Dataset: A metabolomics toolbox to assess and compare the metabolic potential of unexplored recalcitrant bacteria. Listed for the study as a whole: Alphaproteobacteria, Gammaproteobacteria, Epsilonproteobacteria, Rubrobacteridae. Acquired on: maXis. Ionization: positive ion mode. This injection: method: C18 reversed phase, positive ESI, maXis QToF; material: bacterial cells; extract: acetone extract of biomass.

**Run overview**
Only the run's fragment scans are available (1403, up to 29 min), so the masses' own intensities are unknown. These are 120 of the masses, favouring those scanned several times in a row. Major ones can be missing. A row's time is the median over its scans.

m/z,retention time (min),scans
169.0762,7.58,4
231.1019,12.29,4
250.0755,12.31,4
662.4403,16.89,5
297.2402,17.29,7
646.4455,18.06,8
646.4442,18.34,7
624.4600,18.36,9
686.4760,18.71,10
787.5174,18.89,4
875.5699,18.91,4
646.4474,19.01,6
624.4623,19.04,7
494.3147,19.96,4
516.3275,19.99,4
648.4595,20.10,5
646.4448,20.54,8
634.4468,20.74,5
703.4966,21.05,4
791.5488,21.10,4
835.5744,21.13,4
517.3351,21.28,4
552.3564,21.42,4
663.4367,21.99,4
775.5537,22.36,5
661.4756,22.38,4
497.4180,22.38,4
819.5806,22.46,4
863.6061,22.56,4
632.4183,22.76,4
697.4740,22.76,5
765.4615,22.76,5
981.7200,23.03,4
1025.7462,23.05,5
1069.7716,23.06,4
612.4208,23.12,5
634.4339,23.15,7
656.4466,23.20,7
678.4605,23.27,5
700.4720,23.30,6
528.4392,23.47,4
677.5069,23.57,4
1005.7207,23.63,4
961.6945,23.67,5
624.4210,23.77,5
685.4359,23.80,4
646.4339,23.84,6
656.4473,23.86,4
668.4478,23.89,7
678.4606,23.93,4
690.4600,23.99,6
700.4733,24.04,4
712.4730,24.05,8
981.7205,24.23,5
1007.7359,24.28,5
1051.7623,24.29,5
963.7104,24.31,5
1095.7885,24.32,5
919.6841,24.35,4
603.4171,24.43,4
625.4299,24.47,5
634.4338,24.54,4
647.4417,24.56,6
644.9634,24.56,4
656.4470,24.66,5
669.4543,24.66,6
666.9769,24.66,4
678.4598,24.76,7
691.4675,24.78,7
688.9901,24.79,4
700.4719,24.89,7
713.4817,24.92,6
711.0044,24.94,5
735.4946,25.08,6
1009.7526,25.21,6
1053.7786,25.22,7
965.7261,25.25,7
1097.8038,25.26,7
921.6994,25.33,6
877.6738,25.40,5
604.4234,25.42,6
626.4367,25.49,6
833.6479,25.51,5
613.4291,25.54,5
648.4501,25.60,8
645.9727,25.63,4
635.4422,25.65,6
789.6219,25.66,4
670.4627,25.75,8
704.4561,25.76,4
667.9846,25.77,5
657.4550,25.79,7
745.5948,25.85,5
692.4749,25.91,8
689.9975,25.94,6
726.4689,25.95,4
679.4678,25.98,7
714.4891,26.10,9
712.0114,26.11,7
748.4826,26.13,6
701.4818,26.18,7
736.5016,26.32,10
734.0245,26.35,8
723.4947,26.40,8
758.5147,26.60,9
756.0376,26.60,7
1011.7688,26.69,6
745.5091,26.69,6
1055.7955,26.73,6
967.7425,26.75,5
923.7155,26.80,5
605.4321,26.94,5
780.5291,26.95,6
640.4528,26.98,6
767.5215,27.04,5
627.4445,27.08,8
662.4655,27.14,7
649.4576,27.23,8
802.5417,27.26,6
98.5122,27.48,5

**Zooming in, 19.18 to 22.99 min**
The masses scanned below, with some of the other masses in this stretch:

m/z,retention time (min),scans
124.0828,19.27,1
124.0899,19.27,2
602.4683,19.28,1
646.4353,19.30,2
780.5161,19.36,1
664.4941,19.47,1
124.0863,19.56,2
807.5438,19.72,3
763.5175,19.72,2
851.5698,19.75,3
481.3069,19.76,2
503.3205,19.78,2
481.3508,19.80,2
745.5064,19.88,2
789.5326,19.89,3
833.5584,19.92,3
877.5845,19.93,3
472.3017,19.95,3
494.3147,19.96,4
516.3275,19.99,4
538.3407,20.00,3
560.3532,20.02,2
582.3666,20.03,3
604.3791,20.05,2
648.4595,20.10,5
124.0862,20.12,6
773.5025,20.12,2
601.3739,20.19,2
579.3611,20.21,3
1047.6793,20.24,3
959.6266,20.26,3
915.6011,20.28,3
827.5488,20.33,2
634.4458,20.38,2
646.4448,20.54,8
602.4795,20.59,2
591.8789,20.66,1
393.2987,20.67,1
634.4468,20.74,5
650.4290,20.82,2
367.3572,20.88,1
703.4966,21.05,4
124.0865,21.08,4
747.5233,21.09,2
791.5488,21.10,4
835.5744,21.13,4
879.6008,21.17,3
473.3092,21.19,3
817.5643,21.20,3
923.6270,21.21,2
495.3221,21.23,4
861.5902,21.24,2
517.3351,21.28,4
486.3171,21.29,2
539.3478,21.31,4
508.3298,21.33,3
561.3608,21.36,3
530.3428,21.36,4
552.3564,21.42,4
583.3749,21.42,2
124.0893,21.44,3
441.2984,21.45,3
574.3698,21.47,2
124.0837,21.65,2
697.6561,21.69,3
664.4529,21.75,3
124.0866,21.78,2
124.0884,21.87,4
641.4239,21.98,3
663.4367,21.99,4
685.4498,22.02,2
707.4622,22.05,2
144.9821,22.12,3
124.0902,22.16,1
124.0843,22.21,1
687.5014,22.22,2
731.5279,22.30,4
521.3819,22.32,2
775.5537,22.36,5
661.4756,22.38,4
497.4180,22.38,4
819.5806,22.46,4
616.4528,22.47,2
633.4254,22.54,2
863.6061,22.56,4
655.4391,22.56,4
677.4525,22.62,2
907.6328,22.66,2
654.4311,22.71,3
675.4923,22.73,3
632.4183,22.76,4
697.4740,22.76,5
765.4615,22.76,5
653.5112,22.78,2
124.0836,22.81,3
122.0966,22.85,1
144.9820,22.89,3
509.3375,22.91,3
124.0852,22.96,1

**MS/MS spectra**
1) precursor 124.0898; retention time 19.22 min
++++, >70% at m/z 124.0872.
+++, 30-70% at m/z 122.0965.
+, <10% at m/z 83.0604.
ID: Ion formula probably C6H10N3+.

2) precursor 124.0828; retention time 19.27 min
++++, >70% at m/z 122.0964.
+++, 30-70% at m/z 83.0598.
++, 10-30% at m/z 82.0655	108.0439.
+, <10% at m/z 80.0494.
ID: No annotation.

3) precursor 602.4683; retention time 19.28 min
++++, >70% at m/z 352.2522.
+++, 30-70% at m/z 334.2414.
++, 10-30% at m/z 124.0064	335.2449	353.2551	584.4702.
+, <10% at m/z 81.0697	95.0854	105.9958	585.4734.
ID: Small ions: 95.0854 C7H11+, 81.0697 C6H9+.

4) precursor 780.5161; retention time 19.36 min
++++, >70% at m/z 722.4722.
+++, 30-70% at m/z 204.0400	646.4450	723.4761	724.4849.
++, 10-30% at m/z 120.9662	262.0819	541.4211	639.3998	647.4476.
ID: No annotation.

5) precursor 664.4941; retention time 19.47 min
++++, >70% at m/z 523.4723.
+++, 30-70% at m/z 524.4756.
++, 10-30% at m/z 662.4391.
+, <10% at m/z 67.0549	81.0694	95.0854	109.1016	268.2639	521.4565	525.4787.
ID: phosphatidylethanolamine; PE 30:0; C35H70NO8P; [M+H]+.
Peak formulas, by exact mass:
- 67.0549 C5H7+
- 81.0694 C6H9+
- 95.0854 C7H11+
- 109.1016 C8H13+
- 268.2639 C17H34NO+
- 521.4565 C33H61O4+
- 523.4723 C33H63O4+ loss of C2H8NO4P

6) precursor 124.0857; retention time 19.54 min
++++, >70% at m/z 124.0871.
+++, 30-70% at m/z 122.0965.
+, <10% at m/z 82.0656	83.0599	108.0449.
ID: Likely formula C6H9N3 ([M+H]+, ion C6H10N3+).

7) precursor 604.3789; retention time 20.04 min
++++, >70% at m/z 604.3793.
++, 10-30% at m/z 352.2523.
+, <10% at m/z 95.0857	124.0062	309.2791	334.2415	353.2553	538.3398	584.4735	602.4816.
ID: Small ions: 95.0857 C7H11+.

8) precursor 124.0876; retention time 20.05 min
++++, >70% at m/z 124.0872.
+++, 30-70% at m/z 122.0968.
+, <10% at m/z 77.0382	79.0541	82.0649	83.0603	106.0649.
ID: Ion formula probably C6H10N3+.

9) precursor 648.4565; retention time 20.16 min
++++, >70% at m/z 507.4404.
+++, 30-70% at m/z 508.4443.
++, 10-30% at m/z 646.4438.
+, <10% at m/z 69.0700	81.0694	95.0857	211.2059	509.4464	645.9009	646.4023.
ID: Ion formula C34H67NO8P+; adduct and structure open. Likely class: Glycerophospholipids.
Peak formulas, by exact mass:
- 69.0700 C5H9+
- 81.0694 C6H9+
- 95.0857 C7H11+
- 211.2059 C14H27O+
- 507.4404 C32H59O4+ loss of C2H8NO4P

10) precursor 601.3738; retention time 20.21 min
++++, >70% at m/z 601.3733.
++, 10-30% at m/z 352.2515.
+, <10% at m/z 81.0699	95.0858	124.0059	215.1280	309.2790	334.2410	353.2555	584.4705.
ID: Small ions: 95.0858 C7H11+, 81.0699 C6H9+.

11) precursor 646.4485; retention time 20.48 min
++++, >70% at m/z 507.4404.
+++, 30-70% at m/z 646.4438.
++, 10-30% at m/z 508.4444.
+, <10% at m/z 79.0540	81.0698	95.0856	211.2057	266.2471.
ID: Formula candidates: C34H65NO8P+, score 0.14.

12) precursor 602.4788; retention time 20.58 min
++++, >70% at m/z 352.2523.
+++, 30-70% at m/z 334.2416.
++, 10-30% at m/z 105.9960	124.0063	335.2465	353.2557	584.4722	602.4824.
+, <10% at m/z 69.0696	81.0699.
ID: Small ions: 81.0699 C6H9+, 69.0696 C5H9+.

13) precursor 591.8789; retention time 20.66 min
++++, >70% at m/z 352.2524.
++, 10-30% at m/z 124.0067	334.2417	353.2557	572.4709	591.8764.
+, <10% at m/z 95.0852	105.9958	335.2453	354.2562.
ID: Small ions: 95.0852 C7H11+.

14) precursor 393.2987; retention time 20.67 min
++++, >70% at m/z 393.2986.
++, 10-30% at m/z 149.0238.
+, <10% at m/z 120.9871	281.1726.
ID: Ion formula probably C22H42NaO4+.

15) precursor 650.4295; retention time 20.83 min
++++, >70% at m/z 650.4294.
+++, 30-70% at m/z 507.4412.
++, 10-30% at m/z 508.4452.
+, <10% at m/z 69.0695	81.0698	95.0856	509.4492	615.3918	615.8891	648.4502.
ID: Small ions: 95.0856 C7H11+, 81.0698 C6H9+, 69.0695 C5H9+.

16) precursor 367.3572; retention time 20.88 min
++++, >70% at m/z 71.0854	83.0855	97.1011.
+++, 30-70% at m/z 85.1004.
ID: Ion formula C24H47O2+; adduct and structure open.
Candidates for C24H48O3 [M+H-H2O]+, with the chance of each:
- 0.12 hydroxytetracosanoate, CCCCCCCCCCCCCCCCCCCCCCC(O)C(=O)O
- 0.88 not listed
Peak formulas, by exact mass:
- 71.0854 C5H11+
- 83.0855 C6H11+
- 85.1004 C6H13+
- 97.1011 C7H13+

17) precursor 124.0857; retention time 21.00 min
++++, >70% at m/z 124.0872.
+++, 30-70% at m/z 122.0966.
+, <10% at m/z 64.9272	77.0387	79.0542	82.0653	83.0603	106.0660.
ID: Small ions: 83.0603 C4H7N2+, 82.0653 C5H8N+, 79.0542 C6H7+, 77.0387 C6H5+.

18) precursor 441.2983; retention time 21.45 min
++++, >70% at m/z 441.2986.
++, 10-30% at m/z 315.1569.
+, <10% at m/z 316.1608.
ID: [M+Na]+ of C26H42O4; probably Diisononyl phthalate, CC(C)CCCCCCOC(=O)c1ccccc1C(=O)OCCCCCCC(C)C or a near isomer.
Peak formulas, by exact mass:
- 315.1569 C17H24NaO4+ loss of C9H18
- 441.2986 precursor

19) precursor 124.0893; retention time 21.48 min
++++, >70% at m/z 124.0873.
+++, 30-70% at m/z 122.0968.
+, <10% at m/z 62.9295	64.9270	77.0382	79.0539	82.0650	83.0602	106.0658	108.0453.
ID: Small ions: 79.0539 C6H7+.

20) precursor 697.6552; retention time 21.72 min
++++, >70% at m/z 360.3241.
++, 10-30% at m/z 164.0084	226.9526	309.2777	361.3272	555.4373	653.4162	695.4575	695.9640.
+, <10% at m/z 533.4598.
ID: Ion formula C44H86N2NaO2+; adduct and structure open. This scan alone may not settle the call.

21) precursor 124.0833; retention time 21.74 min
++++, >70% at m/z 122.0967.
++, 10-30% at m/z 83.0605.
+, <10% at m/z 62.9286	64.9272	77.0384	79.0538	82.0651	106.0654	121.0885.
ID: No annotation.

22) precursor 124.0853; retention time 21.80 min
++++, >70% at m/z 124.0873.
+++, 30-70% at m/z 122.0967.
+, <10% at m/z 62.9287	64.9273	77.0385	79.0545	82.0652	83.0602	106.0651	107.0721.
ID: Small ions: 83.0602 C4H7N2+, 82.0652 C5H8N+, 79.0545 C6H7+, 77.0385 C6H5+.

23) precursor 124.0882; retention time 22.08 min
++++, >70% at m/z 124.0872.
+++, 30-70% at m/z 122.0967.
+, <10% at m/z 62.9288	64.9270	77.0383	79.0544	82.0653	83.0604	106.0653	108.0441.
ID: Small ions: 83.0604 C4H7N2+, 82.0653 C5H8N+, 79.0544 C6H7+, 77.0383 C6H5+.

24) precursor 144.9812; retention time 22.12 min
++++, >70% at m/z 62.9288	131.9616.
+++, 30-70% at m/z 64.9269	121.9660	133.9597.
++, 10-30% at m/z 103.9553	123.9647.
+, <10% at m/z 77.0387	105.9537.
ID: Reads as inorganic or metal-containing ion.

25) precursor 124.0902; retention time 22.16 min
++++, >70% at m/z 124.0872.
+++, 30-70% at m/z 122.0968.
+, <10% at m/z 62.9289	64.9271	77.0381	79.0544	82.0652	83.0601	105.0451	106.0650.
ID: Small ions: 79.0544 C6H7+.

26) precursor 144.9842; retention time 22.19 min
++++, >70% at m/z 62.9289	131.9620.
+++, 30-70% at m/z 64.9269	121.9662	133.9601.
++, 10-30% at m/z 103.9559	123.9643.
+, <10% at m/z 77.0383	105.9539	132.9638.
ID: Reads as inorganic or metal-containing ion.

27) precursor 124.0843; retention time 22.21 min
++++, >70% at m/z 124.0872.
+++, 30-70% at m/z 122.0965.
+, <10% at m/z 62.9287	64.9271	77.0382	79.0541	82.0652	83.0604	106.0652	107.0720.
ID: No annotation.

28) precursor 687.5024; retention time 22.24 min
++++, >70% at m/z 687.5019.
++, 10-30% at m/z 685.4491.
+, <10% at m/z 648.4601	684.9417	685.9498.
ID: Reads as inorganic or metal-containing ion. This scan alone may not settle the call.

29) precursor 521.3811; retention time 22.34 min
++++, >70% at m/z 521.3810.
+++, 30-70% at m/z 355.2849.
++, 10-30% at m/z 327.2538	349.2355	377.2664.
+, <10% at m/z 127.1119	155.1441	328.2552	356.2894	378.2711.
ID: Ion formula probably C29H54NaO6+.
Peak formulas, by exact mass:
- 127.1119 C8H15O+
- 155.1441 C10H19O+
- 327.2538 C19H35O4+ loss of C10H19NaO2
- 349.2355 C19H34NaO4+ loss of C10H20O2
- 355.2849 C21H39O4+ loss of C8H15NaO2
- 377.2664 C21H38NaO4+ loss of C8H16O2
- 521.3810 precursor

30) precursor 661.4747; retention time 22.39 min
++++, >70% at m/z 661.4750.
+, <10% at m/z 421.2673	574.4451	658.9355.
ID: Likely formula C36H66N2O7 ([M+Na]+, ion C36H66N2NaO7+).
Candidates for C36H66N2O7 [M+Na]+, with the chance of each:
- 0.46 CC(C)CCCCCCCC=CCCC(=O)OC(CCCCCCCCCCC(C)C)CC(=O)NCC(=O)NC(CO)C(=O)O
- 0.54 not listed
Peak formulas, by exact mass:
- 421.2673 C21H38N2NaO5+
- 661.4750 precursor

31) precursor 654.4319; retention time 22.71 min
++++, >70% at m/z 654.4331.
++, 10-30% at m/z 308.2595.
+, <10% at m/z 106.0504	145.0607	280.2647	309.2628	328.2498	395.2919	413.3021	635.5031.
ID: Small ions: 145.0607 C5H9N2O3+, 106.0504 C3H8NO3+.

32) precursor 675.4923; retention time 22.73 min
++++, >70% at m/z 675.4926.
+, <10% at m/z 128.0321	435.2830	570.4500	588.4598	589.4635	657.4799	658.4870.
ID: Tentatively CC(C)CCCCCCCC=CCCC(=O)OC(CCCCCCCCCCCC(C)C)CC(=O)NCC(=O)NC(CO)C(=O)O or a related isomer (C37H68N2O7, [M+Na]+). Likely class: Carboxylic acids and derivatives.
Candidates for C37H68N2O7 [M+Na]+, with the chance of each:
- 0.38 CC(C)CCCCCCCC=CCCC(=O)OC(CCCCCCCCCCCC(C)C)CC(=O)NCC(=O)NC(CO)C(=O)O
- 0.13 CCCCCC=CCCCCCCCC(=O)OC(CCCCCCCC)CCCCCCCC(=O)NCC(=O)NC(CO)C(=O)O
- 0.03 CCCCCC=CCCCCCCCC(=O)OC(CCCCCCC)CCCCCCCCC(=O)NCC(=O)NC(CO)C(=O)O (in silico)
- 0.46 not listed
Peak formulas, by exact mass:
- 128.0321 C3H7NNaO3+
- 657.4799 C37H66N2NaO6+ loss of H2O
- 658.4870 C37H67N2NaO6+•
- 675.4926 precursor

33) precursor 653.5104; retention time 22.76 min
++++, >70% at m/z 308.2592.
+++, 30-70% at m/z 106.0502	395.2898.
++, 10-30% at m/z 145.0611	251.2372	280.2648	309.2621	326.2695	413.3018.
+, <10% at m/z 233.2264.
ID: Elutes with scan 32, and the two masses fit one molecule, C37H68N2O7, as [M+Na]+ there and [M+H]+ here. So this ion is probably C37H69N2O7+.
Candidates for C37H68N2O7 [M+H]+, with the chance of each:
- 0.19 CC(C)CCCCCCCC=CCCC(=O)OC(CCCCCCCCCCCC(C)C)CC(=O)NCC(=O)NC(CO)C(=O)O
- 0.14 CCCCCC=CCCCCCCCC(=O)OC(CCCCCCCC)CCCCCCCC(=O)NCC(=O)NC(CO)C(=O)O
- 0.03 CCC(C)CCCCCCCCCCC(CC(=O)NCC(=O)NC(CO)C(=O)O)OC(=O)CCC=CCCCCCCCC(C)C (in silico)
- 0.64 not listed
Peak formulas, by exact mass:
- 106.0502 C3H8NO3+
- 145.0611 C5H9N2O3+
- 233.2264 C17H29+
- 251.2372 C17H31O+
- 280.2648 C18H34NO+
- 308.2592 C19H34NO2+
- 326.2695 C19H36NO3+
- 395.2898 C22H39N2O4+
- 413.3018 C22H41N2O5+

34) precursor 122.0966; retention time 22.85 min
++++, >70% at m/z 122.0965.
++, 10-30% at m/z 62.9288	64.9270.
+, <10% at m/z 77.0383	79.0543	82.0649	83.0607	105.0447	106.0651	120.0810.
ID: Likely formula C8H11N ([M+H]+, ion C8H12N+).

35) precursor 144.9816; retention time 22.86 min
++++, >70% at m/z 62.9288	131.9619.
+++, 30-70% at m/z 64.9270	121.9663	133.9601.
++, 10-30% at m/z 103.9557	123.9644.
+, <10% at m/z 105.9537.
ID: Reads as inorganic or metal-containing ion.

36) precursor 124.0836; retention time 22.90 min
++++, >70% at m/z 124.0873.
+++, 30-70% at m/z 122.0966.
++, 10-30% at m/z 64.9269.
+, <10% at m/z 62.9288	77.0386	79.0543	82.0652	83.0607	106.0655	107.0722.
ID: No annotation.

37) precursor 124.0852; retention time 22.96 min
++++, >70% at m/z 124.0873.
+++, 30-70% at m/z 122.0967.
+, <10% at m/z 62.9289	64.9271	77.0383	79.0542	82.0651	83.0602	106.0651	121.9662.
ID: Small ions: 83.0602 C4H7N2+, 82.0651 C5H8N+, 79.0542 C6H7+, 77.0383 C6H5+.

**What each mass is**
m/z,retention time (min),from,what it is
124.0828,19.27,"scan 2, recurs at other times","unlabelled (perhaps background, or a peak's tail)"
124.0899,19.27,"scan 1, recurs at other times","tentatively C6H10N3+ (perhaps background, or a peak's tail)"
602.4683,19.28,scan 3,unlabelled
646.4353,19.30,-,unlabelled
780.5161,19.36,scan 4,unlabelled
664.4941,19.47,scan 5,"PE 30:0, C35H70NO8P [M+H]+"
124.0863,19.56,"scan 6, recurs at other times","probably C6H9N3 [M+H]+ (perhaps background, or a peak's tail)"
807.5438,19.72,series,"likely a PEG-type polymer or detergent, one of a series 44.026 Da apart in neutral mass"
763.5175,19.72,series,"likely a PEG-type polymer or detergent, one of a series 44.026 Da apart in neutral mass"
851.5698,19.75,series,"likely a PEG-type polymer or detergent, one of a series 44.026 Da apart in neutral mass"
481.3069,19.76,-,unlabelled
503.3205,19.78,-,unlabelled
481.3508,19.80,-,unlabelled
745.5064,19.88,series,"likely a PEG-type polymer or detergent, one of a series 44.026 Da apart in neutral mass"
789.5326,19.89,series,"likely a PEG-type polymer or detergent, one of a series 44.026 Da apart in neutral mass"
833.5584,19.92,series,"likely a PEG-type polymer or detergent, one of a series 44.026 Da apart in neutral mass"
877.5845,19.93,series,"likely a PEG-type polymer or detergent, one of a series 44.026 Da apart in neutral mass"
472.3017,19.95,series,"likely a PEG-type polymer or detergent, one of a series 44.026 Da apart in neutral mass"
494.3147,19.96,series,"likely a PEG-type polymer or detergent, one of a series 44.026 Da apart in neutral mass"
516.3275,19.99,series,"likely a PEG-type polymer or detergent, one of a series 44.026 Da apart in neutral mass"
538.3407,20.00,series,"likely a PEG-type polymer or detergent, one of a series 44.026 Da apart in neutral mass"
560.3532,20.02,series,"likely a PEG-type polymer or detergent, one of a series 44.026 Da apart in neutral mass"
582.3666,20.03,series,"likely a PEG-type polymer or detergent, one of a series 44.026 Da apart in neutral mass"
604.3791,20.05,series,"likely a PEG-type polymer or detergent, one of a series 44.026 Da apart in neutral mass"
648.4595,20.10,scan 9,C34H67NO8P+
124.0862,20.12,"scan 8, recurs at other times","tentatively C6H10N3+ (perhaps background, or a peak's tail)"
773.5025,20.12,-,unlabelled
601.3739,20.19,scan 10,unlabelled
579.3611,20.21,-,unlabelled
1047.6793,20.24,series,"likely a PEG-type polymer or detergent, one of a series 44.026 Da apart in neutral mass"
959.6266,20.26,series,"likely a PEG-type polymer or detergent, one of a series 44.026 Da apart in neutral mass"
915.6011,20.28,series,"likely a PEG-type polymer or detergent, one of a series 44.026 Da apart in neutral mass"
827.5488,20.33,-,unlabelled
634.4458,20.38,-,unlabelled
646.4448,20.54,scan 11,unlabelled
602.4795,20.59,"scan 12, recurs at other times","unlabelled (perhaps background, or a peak's tail)"
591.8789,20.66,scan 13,unlabelled
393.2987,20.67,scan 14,tentatively C22H42NaO4+
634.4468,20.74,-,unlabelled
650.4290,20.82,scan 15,unlabelled
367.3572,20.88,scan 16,C24H47O2+
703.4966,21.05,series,"likely a PEG-type polymer or detergent, one of a series 44.026 Da apart in neutral mass"
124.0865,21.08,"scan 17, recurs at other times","unlabelled (perhaps background, or a peak's tail)"
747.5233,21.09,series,"likely a PEG-type polymer or detergent, one of a series 44.026 Da apart in neutral mass"
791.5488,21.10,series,"likely a PEG-type polymer or detergent, one of a series 44.026 Da apart in neutral mass"
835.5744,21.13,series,"likely a PEG-type polymer or detergent, one of a series 44.026 Da apart in neutral mass"
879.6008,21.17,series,"likely a PEG-type polymer or detergent, one of a series 44.026 Da apart in neutral mass"
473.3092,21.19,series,"likely a PEG-type polymer or detergent, one of a series 44.026 Da apart in neutral mass"
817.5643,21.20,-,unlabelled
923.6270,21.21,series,"likely a PEG-type polymer or detergent, one of a series 44.026 Da apart in neutral mass"
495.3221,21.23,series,"likely a PEG-type polymer or detergent, one of a series 44.026 Da apart in neutral mass"
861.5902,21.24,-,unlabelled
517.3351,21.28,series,"likely a PEG-type polymer or detergent, one of a series 44.026 Da apart in neutral mass"
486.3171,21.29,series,"likely a PEG-type polymer or detergent, one of a series 44.026 Da apart in neutral mass"
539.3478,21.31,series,"likely a PEG-type polymer or detergent, one of a series 44.026 Da apart in neutral mass"
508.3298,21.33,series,"likely a PEG-type polymer or detergent, one of a series 44.026 Da apart in neutral mass"
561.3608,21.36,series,"likely a PEG-type polymer or detergent, one of a series 44.026 Da apart in neutral mass"
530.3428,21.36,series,"likely a PEG-type polymer or detergent, one of a series 44.026 Da apart in neutral mass"
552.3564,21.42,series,"likely a PEG-type polymer or detergent, one of a series 44.026 Da apart in neutral mass"
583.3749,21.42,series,"likely a PEG-type polymer or detergent, one of a series 44.026 Da apart in neutral mass"
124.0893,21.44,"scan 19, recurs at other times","unlabelled (perhaps background, or a peak's tail)"
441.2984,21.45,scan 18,"likely Diisononyl phthalate or an isomer, C26H42O4 [M+Na]+, usually a lab contaminant"
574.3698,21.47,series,"likely a PEG-type polymer or detergent, one of a series 44.026 Da apart in neutral mass"
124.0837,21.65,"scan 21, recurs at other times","unlabelled (perhaps background, or a peak's tail)"
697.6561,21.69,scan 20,probably C44H86N2NaO2+
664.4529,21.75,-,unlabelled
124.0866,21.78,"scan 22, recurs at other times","unlabelled (perhaps background, or a peak's tail)"
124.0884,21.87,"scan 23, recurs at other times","unlabelled (perhaps background, or a peak's tail)"
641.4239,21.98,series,"likely a PEG-type polymer or detergent, one of a series 44.026 Da apart in neutral mass"
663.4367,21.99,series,"likely a PEG-type polymer or detergent, one of a series 44.026 Da apart in neutral mass"
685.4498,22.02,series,"likely a PEG-type polymer or detergent, one of a series 44.026 Da apart in neutral mass"
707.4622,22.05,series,"likely a PEG-type polymer or detergent, one of a series 44.026 Da apart in neutral mass"
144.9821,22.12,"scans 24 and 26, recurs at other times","probably an inorganic or metal-containing ion (perhaps background, or a peak's tail)"
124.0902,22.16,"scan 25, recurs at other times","unlabelled (perhaps background, or a peak's tail)"
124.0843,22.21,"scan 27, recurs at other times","unlabelled (perhaps background, or a peak's tail)"
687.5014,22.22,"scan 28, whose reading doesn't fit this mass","likely a PEG-type polymer or detergent, one of a series 44.026 Da apart in neutral mass"
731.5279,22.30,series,"likely a PEG-type polymer or detergent, one of a series 44.026 Da apart in neutral mass"
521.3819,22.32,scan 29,tentatively C29H54NaO6+
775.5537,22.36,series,"likely a PEG-type polymer or detergent, one of a series 44.026 Da apart in neutral mass"
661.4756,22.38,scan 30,probably C36H66N2O7 [M+Na]+
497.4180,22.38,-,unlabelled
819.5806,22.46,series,"likely a PEG-type polymer or detergent, one of a series 44.026 Da apart in neutral mass"
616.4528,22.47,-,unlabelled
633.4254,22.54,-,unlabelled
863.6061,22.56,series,"likely a PEG-type polymer or detergent, one of a series 44.026 Da apart in neutral mass"
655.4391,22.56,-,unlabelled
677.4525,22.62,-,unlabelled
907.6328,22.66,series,"likely a PEG-type polymer or detergent, one of a series 44.026 Da apart in neutral mass"
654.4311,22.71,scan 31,unlabelled
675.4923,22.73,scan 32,"tentatively CC(C)CCCCCCCC=CCCC(=O)OC(CCCCCCCCCCCC(C)C)CC(=O)NCC(=O)NC(CO)C(=O)O or an isomer, C37H68N2O7 [M+Na]+"
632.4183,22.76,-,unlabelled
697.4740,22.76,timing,probably [M+2Na-H]+ of the molecule that gives 675.4923 (C37H68N2O7)
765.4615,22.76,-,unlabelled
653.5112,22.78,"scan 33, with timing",probably [M+H]+ of the molecule that gives 675.4923 (C37H68N2O7)
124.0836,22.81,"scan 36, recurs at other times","unlabelled (perhaps background, or a peak's tail)"
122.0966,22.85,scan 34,probably C8H11N [M+H]+
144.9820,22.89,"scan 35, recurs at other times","probably an inorganic or metal-containing ion (perhaps background, or a peak's tail)"
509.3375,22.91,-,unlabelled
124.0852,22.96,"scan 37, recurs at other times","unlabelled (perhaps background, or a peak's tail)"

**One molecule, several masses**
- At 22.73 min, 3 masses probably come from one molecule, tentatively CC(C)CCCCCCCC=CCCC(=O)OC(CCCCCCCCCCCC(C)C)CC(=O)NCC(=O)NC(CO)C(=O)O or an isomer (C37H68N2O7): 675.4923 [M+Na]+, 653.5112 [M+H]+ and 697.4740 [M+2Na-H]+.